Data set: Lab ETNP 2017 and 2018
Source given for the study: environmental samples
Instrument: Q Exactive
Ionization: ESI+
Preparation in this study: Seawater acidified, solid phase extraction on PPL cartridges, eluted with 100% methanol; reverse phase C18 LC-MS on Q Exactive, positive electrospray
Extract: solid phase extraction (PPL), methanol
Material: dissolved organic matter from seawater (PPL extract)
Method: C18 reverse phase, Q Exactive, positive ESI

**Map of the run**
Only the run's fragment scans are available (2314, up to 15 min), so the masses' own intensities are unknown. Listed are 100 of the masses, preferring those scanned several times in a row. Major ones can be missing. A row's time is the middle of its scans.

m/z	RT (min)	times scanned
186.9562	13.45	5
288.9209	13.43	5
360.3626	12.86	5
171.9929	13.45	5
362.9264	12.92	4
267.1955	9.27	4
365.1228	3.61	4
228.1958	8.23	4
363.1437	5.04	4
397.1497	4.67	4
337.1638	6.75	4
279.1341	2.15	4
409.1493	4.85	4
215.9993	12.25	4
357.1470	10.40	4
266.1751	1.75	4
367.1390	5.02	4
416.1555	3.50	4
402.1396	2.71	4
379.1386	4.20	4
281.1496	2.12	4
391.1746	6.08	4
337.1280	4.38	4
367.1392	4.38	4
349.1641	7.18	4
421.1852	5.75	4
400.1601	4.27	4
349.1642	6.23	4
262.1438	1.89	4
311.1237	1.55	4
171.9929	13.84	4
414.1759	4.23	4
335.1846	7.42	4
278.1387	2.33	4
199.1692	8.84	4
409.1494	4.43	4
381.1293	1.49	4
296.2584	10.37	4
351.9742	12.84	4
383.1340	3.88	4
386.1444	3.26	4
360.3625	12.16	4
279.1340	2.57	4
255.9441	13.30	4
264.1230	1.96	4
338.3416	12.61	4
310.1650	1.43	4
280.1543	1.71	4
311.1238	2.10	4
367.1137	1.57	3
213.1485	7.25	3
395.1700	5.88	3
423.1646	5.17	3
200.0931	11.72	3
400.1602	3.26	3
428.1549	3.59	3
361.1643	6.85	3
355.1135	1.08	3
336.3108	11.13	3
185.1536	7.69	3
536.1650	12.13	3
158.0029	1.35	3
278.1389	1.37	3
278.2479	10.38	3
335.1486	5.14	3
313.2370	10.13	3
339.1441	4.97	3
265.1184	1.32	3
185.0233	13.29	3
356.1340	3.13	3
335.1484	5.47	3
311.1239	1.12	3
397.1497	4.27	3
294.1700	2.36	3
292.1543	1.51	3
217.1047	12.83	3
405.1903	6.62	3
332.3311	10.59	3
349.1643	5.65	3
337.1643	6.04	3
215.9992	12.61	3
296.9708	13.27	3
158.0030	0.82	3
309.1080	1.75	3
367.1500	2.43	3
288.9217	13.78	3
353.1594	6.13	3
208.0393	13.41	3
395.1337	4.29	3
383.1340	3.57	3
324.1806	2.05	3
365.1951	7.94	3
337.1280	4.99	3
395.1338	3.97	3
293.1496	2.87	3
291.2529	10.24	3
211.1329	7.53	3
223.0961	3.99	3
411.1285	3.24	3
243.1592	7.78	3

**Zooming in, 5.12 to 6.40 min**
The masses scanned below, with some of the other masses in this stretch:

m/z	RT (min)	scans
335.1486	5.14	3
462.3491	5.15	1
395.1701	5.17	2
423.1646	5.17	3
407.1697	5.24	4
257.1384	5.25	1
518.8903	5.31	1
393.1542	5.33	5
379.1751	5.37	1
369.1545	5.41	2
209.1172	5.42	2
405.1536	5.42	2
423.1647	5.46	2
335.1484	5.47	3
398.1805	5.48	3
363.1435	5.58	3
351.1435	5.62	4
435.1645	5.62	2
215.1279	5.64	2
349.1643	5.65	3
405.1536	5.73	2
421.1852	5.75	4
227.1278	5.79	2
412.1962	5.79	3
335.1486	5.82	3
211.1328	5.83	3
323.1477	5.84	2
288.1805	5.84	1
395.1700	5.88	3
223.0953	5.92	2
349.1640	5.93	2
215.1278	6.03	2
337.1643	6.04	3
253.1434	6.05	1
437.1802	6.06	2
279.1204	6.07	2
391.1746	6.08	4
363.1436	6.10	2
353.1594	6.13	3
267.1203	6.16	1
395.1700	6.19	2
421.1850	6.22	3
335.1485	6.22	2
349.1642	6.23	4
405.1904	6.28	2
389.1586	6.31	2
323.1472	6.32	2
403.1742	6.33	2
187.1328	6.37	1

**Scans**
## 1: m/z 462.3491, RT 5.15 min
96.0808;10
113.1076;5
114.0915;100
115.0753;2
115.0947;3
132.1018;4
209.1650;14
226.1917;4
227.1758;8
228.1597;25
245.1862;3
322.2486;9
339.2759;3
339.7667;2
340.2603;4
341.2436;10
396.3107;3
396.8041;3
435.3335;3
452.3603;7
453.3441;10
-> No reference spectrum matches. Formula: undetermined. Small ions: 114.0915 C6H12NO+, 96.0808 C6H10N+.

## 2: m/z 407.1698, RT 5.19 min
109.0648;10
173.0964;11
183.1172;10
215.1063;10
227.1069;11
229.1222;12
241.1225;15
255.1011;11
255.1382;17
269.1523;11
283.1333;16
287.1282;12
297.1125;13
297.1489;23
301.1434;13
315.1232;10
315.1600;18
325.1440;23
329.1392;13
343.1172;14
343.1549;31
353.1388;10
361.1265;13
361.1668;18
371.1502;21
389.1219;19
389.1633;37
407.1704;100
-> Likely formula C21H26O8 ([M+H]+, ion C21H27O8+).
Peak assignments: 109.0648 = C7H9O+; 173.0964 = C12H13O+; 183.1172 = C14H15+; 215.1063 = C14H15O2+; 227.1069 = C15H15O2+; 229.1222 = C15H17O2+; 241.1225 = C16H17O2+; 255.1011 = C16H15O3+; 255.1382 = C17H19O2+; 283.1333 = C18H19O3+; 287.1282 = C17H19O4+; 297.1125 = C18H17O4+; 297.1489 = C19H21O3+; 301.1434 = C18H21O4+; 315.1232 = C18H19O5+ loss of C3H8O3; 315.1600 = C19H23O4+ loss of C2H4O4; 325.1440 = C20H21O4+; 329.1392 = C19H21O5+ loss of C2H6O3; 343.1172 = C19H19O6+; 343.1549 = C20H23O5+ loss of CH2O2 + H2O; 353.1388 = C21H21O5+ loss of 3 H2O; 407.1704 = precursor

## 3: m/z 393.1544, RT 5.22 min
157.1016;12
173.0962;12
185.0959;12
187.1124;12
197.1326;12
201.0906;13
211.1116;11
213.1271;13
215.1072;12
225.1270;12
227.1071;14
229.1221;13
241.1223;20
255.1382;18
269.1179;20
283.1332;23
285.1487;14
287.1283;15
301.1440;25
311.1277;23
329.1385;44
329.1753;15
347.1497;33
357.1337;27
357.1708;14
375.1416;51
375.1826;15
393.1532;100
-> Ion formula C20H25O8+; adduct and structure open.
Peak assignments: 157.1016 = C12H13+; 173.0962 = C12H13O+; 185.0959 = C13H13O+; 187.1124 = C13H15O+; 197.1326 = C15H17+; 201.0906 = C13H13O2+; 211.1116 = C15H15O+; 213.1271 = C15H17O+; 215.1072 = C14H15O2+; 225.1270 = C16H17O+; 227.1071 = C15H15O2+; 229.1221 = C15H17O2+; 241.1223 = C16H17O2+; 255.1382 = C17H19O2+; 269.1179 = C17H17O3+; 283.1332 = C18H19O3+; 285.1487 = C18H21O3+; 287.1283 = C17H19O4+; 301.1440 = C18H21O4+ loss of C2H4O4; 311.1277 = C19H19O4+; 329.1385 = C19H21O5+ loss of CH2O2 + H2O; 347.1497 = C19H23O6+ loss of CH2O2; 357.1337 = C20H21O6+ loss of 2 H2O; 393.1532 = precursor

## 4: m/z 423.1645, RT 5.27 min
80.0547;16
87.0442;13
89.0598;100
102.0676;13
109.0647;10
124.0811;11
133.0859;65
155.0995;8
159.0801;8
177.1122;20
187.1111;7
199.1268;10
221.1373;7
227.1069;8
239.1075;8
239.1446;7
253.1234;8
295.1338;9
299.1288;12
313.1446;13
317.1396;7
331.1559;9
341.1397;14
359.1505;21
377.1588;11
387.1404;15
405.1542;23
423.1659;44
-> Tentative composition C21H27O9+.
Peak assignments: 87.0442 = C4H7O2+; 89.0598 = C4H9O2+; 109.0647 = C7H9O+; 133.0859 = C6H13O3+; 159.0801 = C11H11O+; 177.1122 = C8H17O4+; 187.1111 = C13H15O+; 227.1069 = C15H15O2+; 239.1075 = C16H15O2+; 295.1338 = C19H19O3+; 299.1288 = C18H19O4+; 377.1588 = C20H25O7+ loss of CH2O2; 405.1542 = C21H25O8+ loss of H2O; 423.1659 = precursor

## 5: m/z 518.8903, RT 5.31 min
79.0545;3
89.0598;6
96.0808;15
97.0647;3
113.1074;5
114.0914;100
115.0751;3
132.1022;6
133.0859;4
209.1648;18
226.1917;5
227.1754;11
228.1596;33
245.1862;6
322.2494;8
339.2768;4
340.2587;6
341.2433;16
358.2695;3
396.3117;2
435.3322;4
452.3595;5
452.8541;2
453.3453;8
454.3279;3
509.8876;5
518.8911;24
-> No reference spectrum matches. Formula: undetermined. Small ions: 132.1022 C6H14NO2+, 114.0914 C6H12NO+, 113.1074 C6H13N2+, 96.0808 C6H10N+, 89.0598 C4H9O2+.

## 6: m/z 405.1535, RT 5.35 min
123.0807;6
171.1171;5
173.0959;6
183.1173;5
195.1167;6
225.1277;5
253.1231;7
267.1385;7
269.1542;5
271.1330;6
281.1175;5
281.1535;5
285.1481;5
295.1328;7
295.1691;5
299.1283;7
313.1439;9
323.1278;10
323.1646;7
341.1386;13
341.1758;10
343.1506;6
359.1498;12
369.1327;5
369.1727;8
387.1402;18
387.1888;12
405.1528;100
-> Reads as calcium adduct ion (CaC15H29N2O8+).

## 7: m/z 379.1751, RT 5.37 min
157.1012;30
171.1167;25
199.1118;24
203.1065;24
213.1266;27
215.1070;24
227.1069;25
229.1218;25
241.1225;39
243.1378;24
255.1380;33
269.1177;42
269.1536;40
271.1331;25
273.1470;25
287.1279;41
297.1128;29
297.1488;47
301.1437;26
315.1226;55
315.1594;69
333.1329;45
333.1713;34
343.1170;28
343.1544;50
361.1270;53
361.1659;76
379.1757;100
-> Likely formula C20H26O7 ([M+H]+, ion C20H27O7+).
Peak assignments: 157.1012 = C12H13+; 171.1167 = C13H15+; 199.1118 = C14H15O+; 203.1065 = C13H15O2+; 213.1266 = C15H17O+; 215.1070 = C14H15O2+; 227.1069 = C15H15O2+; 229.1218 = C15H17O2+; 241.1225 = C16H17O2+; 243.1378 = C16H19O2+; 255.1380 = C17H19O2+; 269.1177 = C17H17O3+; 269.1536 = C18H21O2+; 271.1331 = C17H19O3+; 287.1279 = C17H19O4+ loss of C3H8O3; 297.1128 = C18H17O4+; 297.1488 = C19H21O3+; 301.1437 = C18H21O4+ loss of C2H6O3; 315.1226 = C18H19O5+; 315.1594 = C19H23O4+ loss of CH2O2 + H2O; 333.1329 = C18H21O6+ loss of C2H6O; 343.1544 = C20H23O5+ loss of 2 H2O; 379.1757 = precursor

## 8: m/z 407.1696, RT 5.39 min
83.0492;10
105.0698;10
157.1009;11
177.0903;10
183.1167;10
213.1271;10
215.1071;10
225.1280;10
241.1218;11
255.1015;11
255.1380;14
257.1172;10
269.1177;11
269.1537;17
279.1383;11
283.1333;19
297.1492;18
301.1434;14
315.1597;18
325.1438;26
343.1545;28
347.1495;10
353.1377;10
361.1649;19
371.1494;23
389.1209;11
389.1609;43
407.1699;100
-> Likely formula C21H26O8 ([M+H]+, ion C21H27O8+).
Peak assignments: 83.0492 = C5H7O+; 105.0698 = C8H9+; 157.1009 = C12H13+; 177.0903 = C11H13O2+; 183.1167 = C14H15+; 213.1271 = C15H17O+; 215.1071 = C14H15O2+; 225.1280 = C16H17O+; 241.1218 = C16H17O2+; 255.1015 = C16H15O3+; 255.1380 = C17H19O2+; 257.1172 = C16H17O3+; 269.1177 = C17H17O3+; 269.1537 = C18H21O2+; 279.1383 = C19H19O2+; 283.1333 = C18H19O3+; 297.1492 = C19H21O3+; 301.1434 = C18H21O4+; 315.1597 = C19H23O4+ loss of C2H4O4; 325.1438 = C20H21O4+; 343.1545 = C20H23O5+ loss of CH2O2 + H2O; 347.1495 = C19H23O6+ loss of C2H4O2; 353.1377 = C21H21O5+ loss of 3 H2O; 361.1649 = C20H25O6+ loss of CH2O2; 371.1494 = C21H23O6+ loss of 2 H2O; 407.1699 = precursor

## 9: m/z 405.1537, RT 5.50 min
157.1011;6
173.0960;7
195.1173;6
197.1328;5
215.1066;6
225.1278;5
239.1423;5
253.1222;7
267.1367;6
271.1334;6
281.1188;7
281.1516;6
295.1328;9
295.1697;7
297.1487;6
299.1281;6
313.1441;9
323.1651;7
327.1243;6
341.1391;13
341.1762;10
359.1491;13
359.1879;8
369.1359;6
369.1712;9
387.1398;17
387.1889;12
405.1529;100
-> Likely metal adduct ion.

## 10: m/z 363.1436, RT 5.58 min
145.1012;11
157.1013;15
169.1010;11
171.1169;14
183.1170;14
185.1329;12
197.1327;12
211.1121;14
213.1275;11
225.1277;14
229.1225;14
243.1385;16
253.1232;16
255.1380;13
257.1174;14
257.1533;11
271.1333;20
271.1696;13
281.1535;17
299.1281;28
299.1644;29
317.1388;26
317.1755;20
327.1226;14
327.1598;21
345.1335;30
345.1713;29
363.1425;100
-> Likely formula C19H22O7 ([M+H]+, ion C19H23O7+).
Peak assignments: 145.1012 = C11H13+; 157.1013 = C12H13+; 169.1010 = C13H13+; 171.1169 = C13H15+; 183.1170 = C14H15+; 185.1329 = C14H17+; 197.1327 = C15H17+; 211.1121 = C15H15O+; 213.1275 = C15H17O+; 225.1277 = C16H17O+; 229.1225 = C15H17O2+; 243.1385 = C16H19O2+; 253.1232 = C17H17O2+; 255.1380 = C17H19O2+; 257.1174 = C16H17O3+; 257.1533 = C17H21O2+; 271.1333 = C17H19O3+ loss of C2H4O4; 299.1281 = C18H19O4+ loss of CH2O2 + H2O; 317.1388 = C18H21O5+ loss of CH2O2; 327.1226 = C19H19O5+ loss of 2 H2O; 345.1335 = C19H21O6+ loss of H2O; 363.1425 = precursor

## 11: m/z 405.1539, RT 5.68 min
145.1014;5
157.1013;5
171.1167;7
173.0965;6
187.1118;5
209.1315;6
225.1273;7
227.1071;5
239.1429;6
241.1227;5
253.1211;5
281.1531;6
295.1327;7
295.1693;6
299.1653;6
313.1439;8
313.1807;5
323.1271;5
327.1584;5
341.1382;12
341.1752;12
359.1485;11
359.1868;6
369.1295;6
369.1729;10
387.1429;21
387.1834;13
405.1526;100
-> Reads as calcium adduct ion (CaC15H29N2O8+).

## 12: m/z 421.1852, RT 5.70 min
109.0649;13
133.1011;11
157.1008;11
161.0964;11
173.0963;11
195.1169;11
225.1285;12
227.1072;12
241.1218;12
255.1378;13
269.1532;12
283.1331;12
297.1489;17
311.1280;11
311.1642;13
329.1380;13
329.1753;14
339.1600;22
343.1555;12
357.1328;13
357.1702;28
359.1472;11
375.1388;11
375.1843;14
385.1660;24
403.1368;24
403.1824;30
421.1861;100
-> Likely formula C22H28O8 ([M+H]+, ion C22H29O8+).
Peak assignments: 109.0649 = C7H9O+; 133.1011 = C10H13+; 157.1008 = C12H13+; 161.0964 = C11H13O+; 173.0963 = C12H13O+; 195.1169 = C15H15+; 227.1072 = C15H15O2+; 241.1218 = C16H17O2+; 255.1378 = C17H19O2+; 269.1532 = C18H21O2+; 283.1331 = C18H19O3+; 297.1489 = C19H21O3+; 311.1280 = C19H19O4+; 311.1642 = C20H23O3+; 329.1380 = C19H21O5+ loss of C3H8O3; 329.1753 = C20H25O4+ loss of C2H4O4; 339.1600 = C21H23O4+; 357.1328 = C20H21O6+; 357.1702 = C21H25O5+ loss of CH2O2 + H2O; 421.1861 = precursor

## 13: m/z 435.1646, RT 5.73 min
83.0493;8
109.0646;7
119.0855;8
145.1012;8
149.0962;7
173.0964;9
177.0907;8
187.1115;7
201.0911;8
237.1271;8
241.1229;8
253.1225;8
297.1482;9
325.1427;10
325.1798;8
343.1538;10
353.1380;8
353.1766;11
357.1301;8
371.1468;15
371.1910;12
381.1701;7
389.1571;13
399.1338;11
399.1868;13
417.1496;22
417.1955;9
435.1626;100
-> Tentative composition C22H27O9+.
Peak assignments: 83.0493 = C5H7O+; 109.0646 = C7H9O+; 119.0855 = C9H11+; 145.1012 = C11H13+; 149.0962 = C10H13O+; 173.0964 = C12H13O+; 177.0907 = C11H13O2+; 187.1115 = C13H15O+; 201.0911 = C13H13O2+; 237.1271 = C17H17O+; 241.1229 = C16H17O2+; 253.1225 = C17H17O2+; 297.1482 = C19H21O3+; 325.1427 = C20H21O4+; 343.1538 = C20H23O5+ loss of C2H4O4; 353.1380 = C21H21O5+; 435.1626 = precursor

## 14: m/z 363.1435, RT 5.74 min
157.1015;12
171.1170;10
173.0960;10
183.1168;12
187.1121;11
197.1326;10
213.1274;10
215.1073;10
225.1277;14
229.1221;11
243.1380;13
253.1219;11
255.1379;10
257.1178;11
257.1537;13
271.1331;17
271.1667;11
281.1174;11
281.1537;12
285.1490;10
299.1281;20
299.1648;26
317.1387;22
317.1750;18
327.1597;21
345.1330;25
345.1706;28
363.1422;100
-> Likely formula C19H22O7 ([M+H]+, ion C19H23O7+).
Peak assignments: 157.1015 = C12H13+; 171.1170 = C13H15+; 173.0960 = C12H13O+; 183.1168 = C14H15+; 187.1121 = C13H15O+; 197.1326 = C15H17+; 213.1274 = C15H17O+; 215.1073 = C14H15O2+; 225.1277 = C16H17O+; 229.1221 = C15H17O2+; 243.1380 = C16H19O2+; 253.1219 = C17H17O2+; 255.1379 = C17H19O2+; 257.1178 = C16H17O3+; 257.1537 = C17H21O2+; 271.1331 = C17H19O3+ loss of C2H4O4; 281.1174 = C18H17O3+; 285.1490 = C18H21O3+ loss of CH2O4; 299.1281 = C18H19O4+ loss of CH2O2 + H2O; 317.1387 = C18H21O5+ loss of CH2O2; 345.1330 = C19H21O6+ loss of H2O; 363.1422 = precursor

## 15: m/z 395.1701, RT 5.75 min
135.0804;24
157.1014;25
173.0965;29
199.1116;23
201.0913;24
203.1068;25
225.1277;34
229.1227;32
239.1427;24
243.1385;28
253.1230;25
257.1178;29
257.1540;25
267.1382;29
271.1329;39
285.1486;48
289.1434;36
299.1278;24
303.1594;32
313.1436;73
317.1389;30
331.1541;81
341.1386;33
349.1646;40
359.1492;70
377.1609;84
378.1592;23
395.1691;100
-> Likely formula C20H26O8 ([M+H]+, ion C20H27O8+).
Peak assignments: 135.0804 = C9H11O+; 157.1014 = C12H13+; 173.0965 = C12H13O+; 199.1116 = C14H15O+; 201.0913 = C13H13O2+; 203.1068 = C13H15O2+; 225.1277 = C16H17O+; 229.1227 = C15H17O2+; 239.1427 = C17H19O+; 243.1385 = C16H19O2+; 253.1230 = C17H17O2+; 257.1178 = C16H17O3+; 257.1540 = C17H21O2+; 267.1382 = C18H19O2+; 271.1329 = C17H19O3+; 285.1486 = C18H21O3+; 289.1434 = C17H21O4+; 299.1278 = C18H19O4+; 303.1594 = C18H23O4+ loss of C2H4O4; 313.1436 = C19H21O4+; 317.1389 = C18H21O5+ loss of C2H6O3; 331.1541 = C19H23O5+ loss of CH2O2 + H2O; 341.1386 = C20H21O5+ loss of 3 H2O; 349.1646 = C19H25O6+ loss of CH2O2; 359.1492 = C20H23O6+ loss of 2 H2O; 395.1691 = precursor

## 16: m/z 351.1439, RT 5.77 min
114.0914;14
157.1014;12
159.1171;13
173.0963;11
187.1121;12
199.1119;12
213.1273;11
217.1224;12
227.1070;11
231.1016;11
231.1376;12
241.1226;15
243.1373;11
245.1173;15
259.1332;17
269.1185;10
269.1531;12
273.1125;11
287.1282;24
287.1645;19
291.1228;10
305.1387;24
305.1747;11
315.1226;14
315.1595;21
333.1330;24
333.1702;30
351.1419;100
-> Likely formula C18H22O7 ([M+H]+, ion C18H23O7+).
Peak assignments: 157.1014 = C12H13+; 159.1171 = C12H15+; 173.0963 = C12H13O+; 187.1121 = C13H15O+; 199.1119 = C14H15O+; 213.1273 = C15H17O+; 217.1224 = C14H17O2+; 227.1070 = C15H15O2+; 231.1016 = C14H15O3+; 231.1376 = C15H19O2+; 241.1226 = C16H17O2+; 243.1373 = C16H19O2+; 245.1173 = C15H17O3+; 259.1332 = C16H19O3+ loss of C2H4O4; 273.1125 = C16H17O4+ loss of C2H6O3; 287.1282 = C17H19O4+ loss of CH2O2 + H2O; 291.1228 = C16H19O5+ loss of C2H4O2; 305.1387 = C17H21O5+ loss of CH2O2; 315.1226 = C18H19O5+ loss of 2 H2O; 333.1330 = C18H21O6+ loss of H2O; 351.1419 = precursor

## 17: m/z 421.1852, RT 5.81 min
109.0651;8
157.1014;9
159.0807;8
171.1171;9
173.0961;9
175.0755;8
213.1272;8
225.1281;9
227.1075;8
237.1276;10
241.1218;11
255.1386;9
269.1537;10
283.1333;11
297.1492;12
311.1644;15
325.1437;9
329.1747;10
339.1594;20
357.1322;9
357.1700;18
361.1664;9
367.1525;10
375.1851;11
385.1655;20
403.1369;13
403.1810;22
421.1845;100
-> Likely formula C22H28O8 ([M+H]+, ion C22H29O8+).
Peak assignments: 109.0651 = C7H9O+; 157.1014 = C12H13+; 159.0807 = C11H11O+; 171.1171 = C13H15+; 173.0961 = C12H13O+; 175.0755 = C11H11O2+; 213.1272 = C15H17O+; 225.1281 = C16H17O+; 227.1075 = C15H15O2+; 237.1276 = C17H17O+; 241.1218 = C16H17O2+; 255.1386 = C17H19O2+; 269.1537 = C18H21O2+; 283.1333 = C18H19O3+; 297.1492 = C19H21O3+; 311.1644 = C20H23O3+; 325.1437 = C20H21O4+; 329.1747 = C20H25O4+ loss of C2H4O4; 339.1594 = C21H23O4+; 357.1700 = C21H25O5+ loss of CH2O2 + H2O; 385.1655 = C22H25O6+ loss of 2 H2O; 421.1845 = precursor

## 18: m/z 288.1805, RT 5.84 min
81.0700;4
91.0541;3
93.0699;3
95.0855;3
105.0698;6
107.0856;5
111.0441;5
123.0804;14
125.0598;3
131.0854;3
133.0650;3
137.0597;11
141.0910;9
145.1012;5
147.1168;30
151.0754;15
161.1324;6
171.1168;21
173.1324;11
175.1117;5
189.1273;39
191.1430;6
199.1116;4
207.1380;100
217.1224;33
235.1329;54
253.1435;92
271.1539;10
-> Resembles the [M+NH4]+ spectrum of 4-Oxododecanedioic acid (O=C(O)CCCCCCCC(=O)CCC(=O)O, m/z 262.1649); the precursor differs by +C2H2. Formula C14H22O5, [M+NH4]+. The scaffold is a hypothesis.
Peak assignments: 91.0541 = C7H7+; 93.0699 = C7H9+; 95.0855 = C7H11+; 105.0698 = C8H9+; 107.0856 = C8H11+; 111.0441 = C6H7O2+; 123.0804 = C8H11O+; 125.0598 = C7H9O2+; 137.0597 = C8H9O2+; 145.1012 = C11H13+; 147.1168 = C11H15+; 151.0754 = C9H11O2+; 161.1324 = C12H17+; 171.1168 = C13H15+; 173.1324 = C13H17+; 175.1117 = C12H15O+; 189.1273 = C13H17O+; 199.1116 = C14H15O+; 207.1380 = C13H19O2+; 217.1224 = C14H17O2+; 235.1329 = C14H19O3+ loss of 2 H2O + NH3; 253.1435 = C14H21O4+ loss of H2O + NH3

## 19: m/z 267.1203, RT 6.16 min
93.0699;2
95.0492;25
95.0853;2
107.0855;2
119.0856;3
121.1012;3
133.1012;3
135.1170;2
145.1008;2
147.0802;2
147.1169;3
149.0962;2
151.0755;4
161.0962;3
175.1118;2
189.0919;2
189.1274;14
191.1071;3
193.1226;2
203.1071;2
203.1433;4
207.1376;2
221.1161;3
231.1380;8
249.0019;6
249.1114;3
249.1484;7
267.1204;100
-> Ion formula C12H20NaO5+; adduct and structure open. Another ion of the same compound would help confirm this.
Peak assignments: 93.0699 = C7H9+; 95.0492 = C6H7O+; 95.0853 = C7H11+; 107.0855 = C8H11+; 119.0856 = C9H11+; 121.1012 = C9H13+; 133.1012 = C10H13+; 135.1170 = C10H15+; 145.1008 = C11H13+; 147.0802 = C10H11O+; 147.1169 = C11H15+; 149.0962 = C10H13O+; 151.0755 = C9H11O2+; 161.0962 = C11H13O+; 175.1118 = C12H15O+; 189.0919 = C12H13O2+; 191.1071 = C12H15O2+; 193.1226 = C12H17O2+; 267.1204 = precursor

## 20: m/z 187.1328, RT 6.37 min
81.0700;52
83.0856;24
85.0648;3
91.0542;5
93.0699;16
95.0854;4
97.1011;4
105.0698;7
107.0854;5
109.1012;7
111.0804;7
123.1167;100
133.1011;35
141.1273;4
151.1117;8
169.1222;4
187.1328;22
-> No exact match. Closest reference: 3-hydroxy-8-undecenoic acid, CCC=CCCCCC(O)CC(=O)O ([M+H]+ 201.1485), shifted by -14.0157 (-CH2). Likely C10H18O3, observed as [M+H]+. The formula is firmer than the structure.
Peak assignments: 81.0700 = C6H9+; 83.0856 = C6H11+; 85.0648 = C5H9O+; 91.0542 = C7H7+; 93.0699 = C7H9+; 95.0854 = C7H11+ loss of C3H8O3; 97.1011 = C7H13+ loss of C3H6O3; 105.0698 = C8H9+; 107.0854 = C8H11+; 109.1012 = C8H13+ loss of C2H6O3; 123.1167 = C9H15+ loss of CH2O2 + H2O; 133.1011 = C10H13+ loss of 3 H2O; 141.1273 = C9H17O+ loss of CH2O2; 151.1117 = C10H15O+ loss of 2 H2O; 169.1222 = C10H17O2+ loss of H2O; 187.1328 = precursor

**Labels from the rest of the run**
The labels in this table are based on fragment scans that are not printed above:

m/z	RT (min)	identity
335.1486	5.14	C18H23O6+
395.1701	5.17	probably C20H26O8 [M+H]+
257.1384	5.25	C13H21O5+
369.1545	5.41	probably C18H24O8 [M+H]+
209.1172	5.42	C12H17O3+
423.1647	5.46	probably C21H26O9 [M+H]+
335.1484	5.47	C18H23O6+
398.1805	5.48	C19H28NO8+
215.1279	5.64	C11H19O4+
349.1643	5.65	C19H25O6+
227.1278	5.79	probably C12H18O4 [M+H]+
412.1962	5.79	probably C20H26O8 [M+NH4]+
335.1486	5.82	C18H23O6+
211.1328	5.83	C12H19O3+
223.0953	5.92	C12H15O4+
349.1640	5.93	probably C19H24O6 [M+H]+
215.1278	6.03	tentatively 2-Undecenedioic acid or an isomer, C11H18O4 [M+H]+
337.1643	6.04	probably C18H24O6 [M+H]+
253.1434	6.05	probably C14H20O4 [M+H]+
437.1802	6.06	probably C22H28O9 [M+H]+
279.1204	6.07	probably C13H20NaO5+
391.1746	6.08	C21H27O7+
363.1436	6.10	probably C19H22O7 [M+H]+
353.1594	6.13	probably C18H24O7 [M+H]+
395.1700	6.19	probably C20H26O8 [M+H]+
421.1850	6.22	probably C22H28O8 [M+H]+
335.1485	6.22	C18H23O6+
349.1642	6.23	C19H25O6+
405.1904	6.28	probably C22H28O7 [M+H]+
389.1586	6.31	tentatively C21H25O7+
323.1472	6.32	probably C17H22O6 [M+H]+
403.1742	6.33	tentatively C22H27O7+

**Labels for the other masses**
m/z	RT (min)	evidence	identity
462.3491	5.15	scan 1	no label
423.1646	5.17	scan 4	tentatively C21H27O9+
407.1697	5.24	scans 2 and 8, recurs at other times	probably C21H26O8 [M+H]+ (perhaps background, or a peak's tail)
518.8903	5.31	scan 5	no label
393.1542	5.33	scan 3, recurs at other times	C20H25O8+ (perhaps background, or a peak's tail)
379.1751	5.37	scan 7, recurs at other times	probably C20H26O7 [M+H]+ (perhaps background, or a peak's tail)
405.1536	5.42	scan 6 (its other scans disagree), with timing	probably [M+H-H2O]+ of the molecule that gives 423.1647 (C21H26O9)
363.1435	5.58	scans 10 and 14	probably C19H22O7 [M+H]+
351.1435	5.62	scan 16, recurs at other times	probably C18H22O7 [M+H]+ (perhaps background, or a peak's tail)
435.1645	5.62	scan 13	tentatively C22H27O9+
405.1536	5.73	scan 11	probably a calcium adduct ion
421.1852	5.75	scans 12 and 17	probably C22H28O8 [M+H]+
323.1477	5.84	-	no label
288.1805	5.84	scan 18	probably C14H22O5 [M+NH4]+
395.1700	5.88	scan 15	probably C20H26O8 [M+H]+
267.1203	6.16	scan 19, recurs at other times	probably C12H20NaO5+ (perhaps background, or a peak's tail)
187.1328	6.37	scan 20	probably C10H18O3 [M+H]+

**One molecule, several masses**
- At 5.46 min, 2 masses probably come from one molecule, C21H26O9: 423.1647 [M+H]+ and 405.1536 [M+H-H2O]+.